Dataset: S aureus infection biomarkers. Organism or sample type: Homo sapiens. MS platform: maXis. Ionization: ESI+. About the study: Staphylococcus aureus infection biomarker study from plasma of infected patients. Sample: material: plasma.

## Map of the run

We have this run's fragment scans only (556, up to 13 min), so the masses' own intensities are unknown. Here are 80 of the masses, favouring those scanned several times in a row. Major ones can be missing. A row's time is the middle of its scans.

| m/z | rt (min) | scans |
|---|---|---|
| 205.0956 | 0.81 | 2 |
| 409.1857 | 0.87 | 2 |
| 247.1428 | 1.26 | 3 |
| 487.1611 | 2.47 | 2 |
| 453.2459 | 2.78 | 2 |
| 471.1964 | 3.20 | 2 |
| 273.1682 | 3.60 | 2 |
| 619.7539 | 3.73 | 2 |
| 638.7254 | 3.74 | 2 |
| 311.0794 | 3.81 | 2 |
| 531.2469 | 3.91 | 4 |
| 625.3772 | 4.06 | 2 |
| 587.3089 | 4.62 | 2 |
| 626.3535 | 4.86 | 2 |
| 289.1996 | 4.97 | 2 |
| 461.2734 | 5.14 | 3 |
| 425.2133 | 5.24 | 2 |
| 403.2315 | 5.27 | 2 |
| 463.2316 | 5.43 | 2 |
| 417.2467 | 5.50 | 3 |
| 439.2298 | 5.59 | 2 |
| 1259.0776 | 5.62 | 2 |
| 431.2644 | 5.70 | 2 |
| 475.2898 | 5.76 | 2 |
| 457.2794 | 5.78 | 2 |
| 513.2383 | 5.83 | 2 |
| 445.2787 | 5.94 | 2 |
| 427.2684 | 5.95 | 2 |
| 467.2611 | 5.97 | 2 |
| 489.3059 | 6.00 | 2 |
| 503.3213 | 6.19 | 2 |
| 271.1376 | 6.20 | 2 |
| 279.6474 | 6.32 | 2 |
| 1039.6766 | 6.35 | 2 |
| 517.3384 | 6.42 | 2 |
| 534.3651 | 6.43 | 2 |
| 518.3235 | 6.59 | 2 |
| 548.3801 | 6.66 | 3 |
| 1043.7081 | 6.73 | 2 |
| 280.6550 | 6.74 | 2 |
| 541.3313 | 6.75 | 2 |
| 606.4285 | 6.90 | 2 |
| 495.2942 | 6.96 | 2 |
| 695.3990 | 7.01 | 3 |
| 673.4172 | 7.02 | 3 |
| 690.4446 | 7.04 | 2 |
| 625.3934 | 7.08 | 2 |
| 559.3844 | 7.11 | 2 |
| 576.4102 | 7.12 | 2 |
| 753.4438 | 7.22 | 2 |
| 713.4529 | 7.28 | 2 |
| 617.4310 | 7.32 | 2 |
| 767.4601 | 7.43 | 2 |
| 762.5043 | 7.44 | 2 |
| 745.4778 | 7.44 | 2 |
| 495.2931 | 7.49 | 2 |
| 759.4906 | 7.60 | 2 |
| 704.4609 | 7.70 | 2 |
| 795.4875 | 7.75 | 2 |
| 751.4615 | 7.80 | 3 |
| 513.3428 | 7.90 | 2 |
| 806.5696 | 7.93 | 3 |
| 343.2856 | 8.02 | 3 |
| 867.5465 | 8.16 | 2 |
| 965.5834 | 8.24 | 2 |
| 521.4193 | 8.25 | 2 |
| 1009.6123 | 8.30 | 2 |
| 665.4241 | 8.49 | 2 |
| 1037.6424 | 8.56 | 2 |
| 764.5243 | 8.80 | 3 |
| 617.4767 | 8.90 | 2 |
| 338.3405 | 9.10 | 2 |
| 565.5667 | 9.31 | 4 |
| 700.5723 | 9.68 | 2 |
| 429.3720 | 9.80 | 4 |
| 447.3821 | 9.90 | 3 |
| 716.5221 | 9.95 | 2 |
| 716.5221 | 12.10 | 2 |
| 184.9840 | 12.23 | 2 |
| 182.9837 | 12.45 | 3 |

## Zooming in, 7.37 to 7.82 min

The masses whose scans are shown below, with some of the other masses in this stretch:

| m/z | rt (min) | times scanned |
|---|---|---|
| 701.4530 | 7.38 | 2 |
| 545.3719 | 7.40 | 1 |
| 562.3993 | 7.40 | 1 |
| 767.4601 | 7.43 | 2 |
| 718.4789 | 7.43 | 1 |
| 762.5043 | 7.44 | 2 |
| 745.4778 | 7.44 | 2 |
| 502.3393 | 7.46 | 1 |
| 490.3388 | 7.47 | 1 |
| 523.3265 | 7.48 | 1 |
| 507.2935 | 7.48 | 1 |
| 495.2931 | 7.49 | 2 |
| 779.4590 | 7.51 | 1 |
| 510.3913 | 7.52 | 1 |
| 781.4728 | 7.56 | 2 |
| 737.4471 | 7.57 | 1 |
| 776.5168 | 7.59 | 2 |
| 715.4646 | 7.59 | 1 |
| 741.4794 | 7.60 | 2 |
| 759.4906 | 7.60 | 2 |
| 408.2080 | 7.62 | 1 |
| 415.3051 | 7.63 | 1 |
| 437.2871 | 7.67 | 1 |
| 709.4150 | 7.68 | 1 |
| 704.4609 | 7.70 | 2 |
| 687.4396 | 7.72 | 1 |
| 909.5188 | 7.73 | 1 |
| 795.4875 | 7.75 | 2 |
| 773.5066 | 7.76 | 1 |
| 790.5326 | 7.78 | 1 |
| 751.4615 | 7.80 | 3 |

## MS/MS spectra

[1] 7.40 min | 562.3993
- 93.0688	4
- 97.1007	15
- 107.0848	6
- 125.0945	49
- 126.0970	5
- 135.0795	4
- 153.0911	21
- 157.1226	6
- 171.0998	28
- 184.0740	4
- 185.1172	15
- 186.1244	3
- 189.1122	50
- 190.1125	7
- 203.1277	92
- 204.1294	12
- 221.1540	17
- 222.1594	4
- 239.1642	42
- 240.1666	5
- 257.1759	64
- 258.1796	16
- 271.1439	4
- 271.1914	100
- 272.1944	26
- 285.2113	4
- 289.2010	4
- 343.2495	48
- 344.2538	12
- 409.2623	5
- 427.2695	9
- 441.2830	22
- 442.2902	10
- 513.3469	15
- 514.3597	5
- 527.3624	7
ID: Ion formula C29H56NO9+; adduct and structure open. Likely class: Fatty Acyls.
Peaks: 239.1642 C14H23O3+ | 221.1540 C14H21O2+ | 203.1277 C10H19O4+ | 189.1122 C9H17O4+ | 185.1172 C10H17O3+ | 171.0998 C9H15O3+ | 157.1226 C9H17O2+ | 153.0911 C9H13O2+ | 135.0795 C9H11O+ | 125.0945 C8H13O+ | 107.0848 C8H11+ | 97.1007 C7H13+ | 93.0688 C7H9+

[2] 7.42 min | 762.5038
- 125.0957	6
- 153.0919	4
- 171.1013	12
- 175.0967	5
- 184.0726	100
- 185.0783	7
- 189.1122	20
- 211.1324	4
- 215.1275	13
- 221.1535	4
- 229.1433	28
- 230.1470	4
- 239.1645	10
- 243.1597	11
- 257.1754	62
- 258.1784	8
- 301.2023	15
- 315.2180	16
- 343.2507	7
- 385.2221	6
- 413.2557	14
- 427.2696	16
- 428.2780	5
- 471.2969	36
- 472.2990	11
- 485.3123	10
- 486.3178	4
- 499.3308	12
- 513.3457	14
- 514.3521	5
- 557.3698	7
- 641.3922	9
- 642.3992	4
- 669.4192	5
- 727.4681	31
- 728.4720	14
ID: Level 4: C43H73NO8P+.
Peaks: 727.4681 C43H68O7P+ (loss of H2O + NH3) | 669.4192 C40H62O6P+ | 557.3698 C34H54O4P+ | 229.1433 C12H21O4+ | 221.1535 C14H21O2+ | 215.1275 C11H19O4+ | 189.1122 C9H17O4+ | 175.0967 C8H15O4+ | 171.1013 C9H15O3+ | 125.0957 C8H13O+

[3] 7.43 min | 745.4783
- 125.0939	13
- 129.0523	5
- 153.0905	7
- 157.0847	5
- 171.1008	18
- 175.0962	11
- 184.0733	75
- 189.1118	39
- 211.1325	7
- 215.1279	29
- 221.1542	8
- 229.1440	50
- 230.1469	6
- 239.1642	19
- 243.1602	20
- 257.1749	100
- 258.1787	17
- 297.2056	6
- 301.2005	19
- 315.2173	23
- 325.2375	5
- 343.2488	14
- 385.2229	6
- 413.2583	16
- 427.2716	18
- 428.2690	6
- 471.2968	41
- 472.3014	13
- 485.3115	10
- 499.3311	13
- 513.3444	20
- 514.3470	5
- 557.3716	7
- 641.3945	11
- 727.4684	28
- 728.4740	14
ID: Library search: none. Ranked ion formulas (unconfirmed): C45H65N2O7+ 0.13. Mass differences fit H2O to 727.4684.

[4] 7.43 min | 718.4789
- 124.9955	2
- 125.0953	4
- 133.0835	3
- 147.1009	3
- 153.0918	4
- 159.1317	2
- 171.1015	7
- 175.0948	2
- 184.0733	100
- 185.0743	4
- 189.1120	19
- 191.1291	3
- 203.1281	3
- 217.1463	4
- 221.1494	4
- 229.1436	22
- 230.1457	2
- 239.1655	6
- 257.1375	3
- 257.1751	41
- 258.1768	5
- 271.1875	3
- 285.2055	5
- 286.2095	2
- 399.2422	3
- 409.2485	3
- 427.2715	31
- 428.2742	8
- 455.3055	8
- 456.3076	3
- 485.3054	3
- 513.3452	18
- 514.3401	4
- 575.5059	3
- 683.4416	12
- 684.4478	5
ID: The ion is best explained as C41H69NO7P+.
Peaks: 683.4416 C41H64O6P+ (loss of H2O + NH3) | 513.3452 C32H50O3P+ | 285.2055 C16H29O4+ | 189.1120 C9H17O4+ | 171.1015 C9H15O3+ | 125.0953 C8H13O+

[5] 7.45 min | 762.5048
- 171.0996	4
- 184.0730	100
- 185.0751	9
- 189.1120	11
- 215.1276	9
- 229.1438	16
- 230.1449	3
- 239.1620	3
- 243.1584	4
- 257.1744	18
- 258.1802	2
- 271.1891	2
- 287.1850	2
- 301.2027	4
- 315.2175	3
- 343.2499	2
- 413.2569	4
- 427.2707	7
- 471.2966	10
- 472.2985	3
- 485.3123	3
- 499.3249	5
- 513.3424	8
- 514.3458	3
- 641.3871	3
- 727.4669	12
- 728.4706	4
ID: Ion formula probably C43H73NO8P+. Likely class: Glycerophospholipids.
Peaks: 727.4669 C43H68O7P+ (loss of H2O + NH3) | 257.1744 C14H25O4+ | 243.1584 C13H23O4+ | 215.1276 C11H19O4+ | 189.1120 C9H17O4+ | 171.0996 C9H15O3+

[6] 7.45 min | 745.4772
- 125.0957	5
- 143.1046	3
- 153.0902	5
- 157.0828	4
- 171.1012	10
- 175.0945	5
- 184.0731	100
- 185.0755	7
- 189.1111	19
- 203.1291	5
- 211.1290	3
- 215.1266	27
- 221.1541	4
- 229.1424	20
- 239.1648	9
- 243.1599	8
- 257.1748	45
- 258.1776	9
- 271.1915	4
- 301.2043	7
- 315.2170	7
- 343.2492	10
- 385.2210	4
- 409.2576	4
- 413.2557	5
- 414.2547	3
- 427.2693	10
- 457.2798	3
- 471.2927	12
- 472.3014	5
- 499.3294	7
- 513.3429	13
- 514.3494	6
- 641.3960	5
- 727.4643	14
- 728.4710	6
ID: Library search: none. Ranked ion formulas (unconfirmed): C38H70N2O10P+ 0.21; C45H65N2O7+ 0.14. Mass differences fit H2O to 727.4643.

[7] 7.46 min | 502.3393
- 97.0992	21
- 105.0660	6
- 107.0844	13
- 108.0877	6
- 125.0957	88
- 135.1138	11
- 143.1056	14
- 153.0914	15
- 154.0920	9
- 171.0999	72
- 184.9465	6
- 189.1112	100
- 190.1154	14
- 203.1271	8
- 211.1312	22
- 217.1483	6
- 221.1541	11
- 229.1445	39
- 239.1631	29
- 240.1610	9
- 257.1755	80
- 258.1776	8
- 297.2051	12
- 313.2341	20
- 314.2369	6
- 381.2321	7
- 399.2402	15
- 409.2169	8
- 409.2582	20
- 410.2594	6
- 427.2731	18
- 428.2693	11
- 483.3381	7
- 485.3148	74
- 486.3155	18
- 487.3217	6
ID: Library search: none. Ranked ion formulas (unconfirmed): C32H44N3O2+ 0.31. Low-mass fragments fit 97.0992 C7H13+.

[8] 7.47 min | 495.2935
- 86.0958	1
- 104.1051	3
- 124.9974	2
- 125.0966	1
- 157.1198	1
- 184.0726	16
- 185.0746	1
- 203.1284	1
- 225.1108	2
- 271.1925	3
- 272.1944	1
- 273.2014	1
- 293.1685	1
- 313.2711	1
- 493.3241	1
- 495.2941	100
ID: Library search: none. No confident formula. Low-mass fragments fit 125.0966 C8H13O+, 104.1051 C5H14NO+. Commonly read as 104.1051 (choline), though other structures fit.

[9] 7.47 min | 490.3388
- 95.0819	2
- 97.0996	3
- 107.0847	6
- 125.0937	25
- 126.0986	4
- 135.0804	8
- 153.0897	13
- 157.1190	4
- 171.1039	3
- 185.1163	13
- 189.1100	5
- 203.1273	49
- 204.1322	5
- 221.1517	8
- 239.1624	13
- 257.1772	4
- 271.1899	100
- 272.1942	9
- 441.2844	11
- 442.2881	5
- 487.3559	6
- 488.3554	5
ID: Ion C25H48NO8+, likely [M+NH4]+ of C25H44O8; structure open. Likely class: Fatty Acyls.
Peaks: 441.2844 C24H41O7+ | 271.1899 C15H27O4+ | 239.1624 C14H23O3+ | 221.1517 C14H21O2+ | 203.1273 C10H19O4+ | 189.1100 C9H17O4+ | 185.1163 C10H17O3+ | 153.0897 C9H13O2+ | 135.0804 C9H11O+ | 125.0937 C8H13O+ | 107.0847 C8H11+
Candidates for C25H44O8 [M+NH4]+, with the chance of each: COC(=O)CCCCCCCC(=O)OCC(C)(C)COC(=O)CCCCCCCC(=O)OC (in silico), p=0.17 | none of these, p=0.83

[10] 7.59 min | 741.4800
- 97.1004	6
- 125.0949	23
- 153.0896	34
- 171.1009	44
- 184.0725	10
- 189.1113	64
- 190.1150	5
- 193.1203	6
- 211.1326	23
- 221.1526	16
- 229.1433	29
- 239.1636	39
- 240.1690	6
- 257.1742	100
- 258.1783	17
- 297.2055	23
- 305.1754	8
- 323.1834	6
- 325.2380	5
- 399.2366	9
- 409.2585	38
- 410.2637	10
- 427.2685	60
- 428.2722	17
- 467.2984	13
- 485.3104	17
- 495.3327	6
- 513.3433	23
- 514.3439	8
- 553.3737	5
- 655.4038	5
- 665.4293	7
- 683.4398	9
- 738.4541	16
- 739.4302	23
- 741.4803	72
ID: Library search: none. Ranked ion formulas (unconfirmed): C40H69O12+ 0.10. Low-mass fragments fit 97.1004 C7H13+.

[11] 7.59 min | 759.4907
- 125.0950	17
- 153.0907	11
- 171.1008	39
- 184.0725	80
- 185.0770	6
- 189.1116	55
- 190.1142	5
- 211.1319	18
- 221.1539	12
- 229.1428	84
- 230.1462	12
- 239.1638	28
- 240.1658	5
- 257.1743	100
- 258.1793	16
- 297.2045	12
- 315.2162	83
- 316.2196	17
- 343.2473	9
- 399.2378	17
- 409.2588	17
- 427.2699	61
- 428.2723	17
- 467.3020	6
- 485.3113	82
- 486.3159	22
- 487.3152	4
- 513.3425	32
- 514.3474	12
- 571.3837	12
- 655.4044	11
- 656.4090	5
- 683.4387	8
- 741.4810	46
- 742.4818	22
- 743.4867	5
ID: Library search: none. Ranked ion formulas (unconfirmed): C40H71O13+ 0.42; C46H67N2O7+ 0.13. Mass differences fit H2O to 741.4810.

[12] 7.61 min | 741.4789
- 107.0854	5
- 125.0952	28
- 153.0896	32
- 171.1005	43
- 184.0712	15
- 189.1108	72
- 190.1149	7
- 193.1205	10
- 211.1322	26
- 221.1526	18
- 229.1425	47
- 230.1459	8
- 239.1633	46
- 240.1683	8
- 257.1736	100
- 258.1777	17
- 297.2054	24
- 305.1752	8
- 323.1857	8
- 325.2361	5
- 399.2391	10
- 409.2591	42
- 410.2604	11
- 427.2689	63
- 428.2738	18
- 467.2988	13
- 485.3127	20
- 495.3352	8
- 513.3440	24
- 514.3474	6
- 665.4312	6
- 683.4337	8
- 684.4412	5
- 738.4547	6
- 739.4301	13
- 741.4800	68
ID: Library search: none. Ranked ion formulas (unconfirmed): C40H69O12+ 0.24. Low-mass fragments fit 107.0854 C8H11+.

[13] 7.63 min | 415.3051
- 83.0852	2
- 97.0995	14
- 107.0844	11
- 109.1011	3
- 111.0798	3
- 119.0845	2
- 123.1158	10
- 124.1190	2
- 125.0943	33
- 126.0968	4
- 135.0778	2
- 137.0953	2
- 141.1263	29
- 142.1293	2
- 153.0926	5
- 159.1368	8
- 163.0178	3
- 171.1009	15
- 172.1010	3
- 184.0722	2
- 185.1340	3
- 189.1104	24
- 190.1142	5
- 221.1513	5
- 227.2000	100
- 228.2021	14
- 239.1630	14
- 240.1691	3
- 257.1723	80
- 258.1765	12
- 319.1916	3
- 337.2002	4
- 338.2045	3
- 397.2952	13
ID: Ion C23H43O6+, likely [M+H]+ of C23H42O6; structure open. Likely class: Fatty Acyls.
Peaks: 397.2952 C23H41O5+ (loss of H2O) | 257.1723 C14H25O4+ (loss of C9H18O2) | 239.1630 C14H23O3+ (loss of C9H20O3) | 227.2000 C14H27O2+ (loss of C9H16O4) | 221.1513 C14H21O2+ | 189.1104 C9H17O4+ | 171.1009 C9H15O3+ | 159.1368 C9H19O2+ | 141.1263 C9H17O+ | 125.0943 C8H13O+ | 123.1158 C9H15+ | 107.0844 C8H11+ | 97.0995 C7H13+
Candidates for C23H42O6 [M+H]+, with the chance of each: CCCCCCCCC(=O)OCC(C)(C)COC(=O)CCCCCCCC(=O)O (in silico), p=0.15 | CC(CC(=O)OCC(C)(C)COC(=O)CC(C)CC(C)(C)C(=O)O)CC(C)(C)C (in silico), p=0.05 | none of these, p=0.80

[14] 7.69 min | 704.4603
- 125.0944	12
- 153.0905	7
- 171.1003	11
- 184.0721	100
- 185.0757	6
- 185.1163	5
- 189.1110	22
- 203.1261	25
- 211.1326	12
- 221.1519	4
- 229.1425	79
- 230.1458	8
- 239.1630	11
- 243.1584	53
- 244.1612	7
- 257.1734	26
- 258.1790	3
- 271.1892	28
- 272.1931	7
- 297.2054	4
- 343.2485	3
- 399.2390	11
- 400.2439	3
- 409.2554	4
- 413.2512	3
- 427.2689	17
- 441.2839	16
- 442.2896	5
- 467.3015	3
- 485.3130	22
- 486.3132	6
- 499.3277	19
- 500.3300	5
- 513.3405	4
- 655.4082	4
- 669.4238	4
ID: ether phosphatidylcholine; PC O-32:8; C40H66NO7P; [M+H]+.
Peaks: 669.4238 C40H62O6P+ (loss of H2O + NH3) | 655.4082 C39H60O6P+ | 499.3277 C31H48O3P+ | 485.3130 C30H46O3P+ | 271.1892 C15H27O4+ | 257.1734 C14H25O4+ | 243.1584 C13H23O4+ | 239.1630 C14H23O3+ | 229.1425 C12H21O4+ | 211.1326 C12H19O3+ | 203.1261 C10H19O4+ | 189.1110 C9H17O4+ | 185.1163 C10H17O3+ | 171.1003 C9H15O3+ | 153.0905 C9H13O2+ | 125.0944 C8H13O+

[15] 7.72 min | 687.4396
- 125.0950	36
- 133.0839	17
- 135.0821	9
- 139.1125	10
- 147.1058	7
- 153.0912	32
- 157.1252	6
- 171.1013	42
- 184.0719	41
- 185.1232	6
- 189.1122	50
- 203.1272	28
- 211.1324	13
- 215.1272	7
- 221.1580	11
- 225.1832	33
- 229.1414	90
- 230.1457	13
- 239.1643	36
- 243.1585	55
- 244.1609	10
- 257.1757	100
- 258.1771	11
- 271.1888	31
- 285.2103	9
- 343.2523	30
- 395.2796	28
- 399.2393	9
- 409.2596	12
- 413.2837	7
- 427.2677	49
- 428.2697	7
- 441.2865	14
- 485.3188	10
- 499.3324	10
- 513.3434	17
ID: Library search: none. No confident formula. Low-mass fragments fit 139.1125 C9H15O+.

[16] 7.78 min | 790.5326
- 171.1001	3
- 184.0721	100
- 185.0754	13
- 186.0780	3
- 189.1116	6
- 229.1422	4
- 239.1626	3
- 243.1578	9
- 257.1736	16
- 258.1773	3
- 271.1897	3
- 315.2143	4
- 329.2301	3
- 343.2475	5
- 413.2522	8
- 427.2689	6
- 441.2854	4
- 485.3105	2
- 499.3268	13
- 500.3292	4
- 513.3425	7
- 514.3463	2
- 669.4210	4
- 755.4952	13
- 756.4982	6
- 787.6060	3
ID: The ion is best explained as C45H77NO8P+.
Peaks: 755.4952 C45H72O7P+ (loss of H2O + NH3) | 315.2143 C17H31O5+ | 257.1736 C14H25O4+ | 243.1578 C13H23O4+ | 229.1422 C12H21O4+ | 189.1116 C9H17O4+

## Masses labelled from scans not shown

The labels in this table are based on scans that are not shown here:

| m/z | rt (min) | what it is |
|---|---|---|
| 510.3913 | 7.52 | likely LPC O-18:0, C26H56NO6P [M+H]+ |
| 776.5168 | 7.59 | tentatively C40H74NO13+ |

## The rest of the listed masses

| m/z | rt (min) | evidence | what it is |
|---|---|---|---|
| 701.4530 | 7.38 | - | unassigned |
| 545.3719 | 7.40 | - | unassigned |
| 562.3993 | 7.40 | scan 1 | C29H56NO9+ |
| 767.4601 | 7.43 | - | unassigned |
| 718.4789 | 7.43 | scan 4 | C41H69NO7P+ |
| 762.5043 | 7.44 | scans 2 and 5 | C43H73NO8P+ |
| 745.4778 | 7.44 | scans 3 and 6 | unassigned |
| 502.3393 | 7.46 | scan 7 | unassigned |
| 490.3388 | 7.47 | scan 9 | probably C25H44O8 [M+NH4]+ |
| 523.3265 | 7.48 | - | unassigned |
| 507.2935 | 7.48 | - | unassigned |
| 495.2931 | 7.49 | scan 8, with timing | probably [M+Na]+ of the molecule that gives 490.3388 (C25H44O8) |
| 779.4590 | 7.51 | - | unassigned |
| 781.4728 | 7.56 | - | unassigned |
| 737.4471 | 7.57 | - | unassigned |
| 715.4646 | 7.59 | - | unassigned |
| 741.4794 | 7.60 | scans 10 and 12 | unassigned |
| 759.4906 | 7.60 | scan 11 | unassigned |
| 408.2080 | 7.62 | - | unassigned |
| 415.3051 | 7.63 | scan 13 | probably C23H42O6 [M+H]+ |
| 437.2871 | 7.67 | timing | probably [M+Na]+ of the molecule that gives 415.3051 (C23H42O6) |
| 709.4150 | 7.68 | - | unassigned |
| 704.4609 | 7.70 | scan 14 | PC O-32:8, C40H66NO7P [M+H]+ |
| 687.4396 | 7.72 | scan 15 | unassigned |
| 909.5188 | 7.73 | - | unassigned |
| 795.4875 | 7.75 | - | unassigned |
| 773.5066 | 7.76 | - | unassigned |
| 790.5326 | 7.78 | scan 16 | C45H77NO8P+ |
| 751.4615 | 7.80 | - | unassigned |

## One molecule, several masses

- At 7.47 min, 2 masses probably come from one molecule, C25H44O8: 490.3388 [M+NH4]+ and 495.2931 [M+Na]+.
- At 7.63 min, 2 masses probably come from one molecule, C23H42O6: 415.3051 [M+H]+ and 437.2871 [M+Na]+.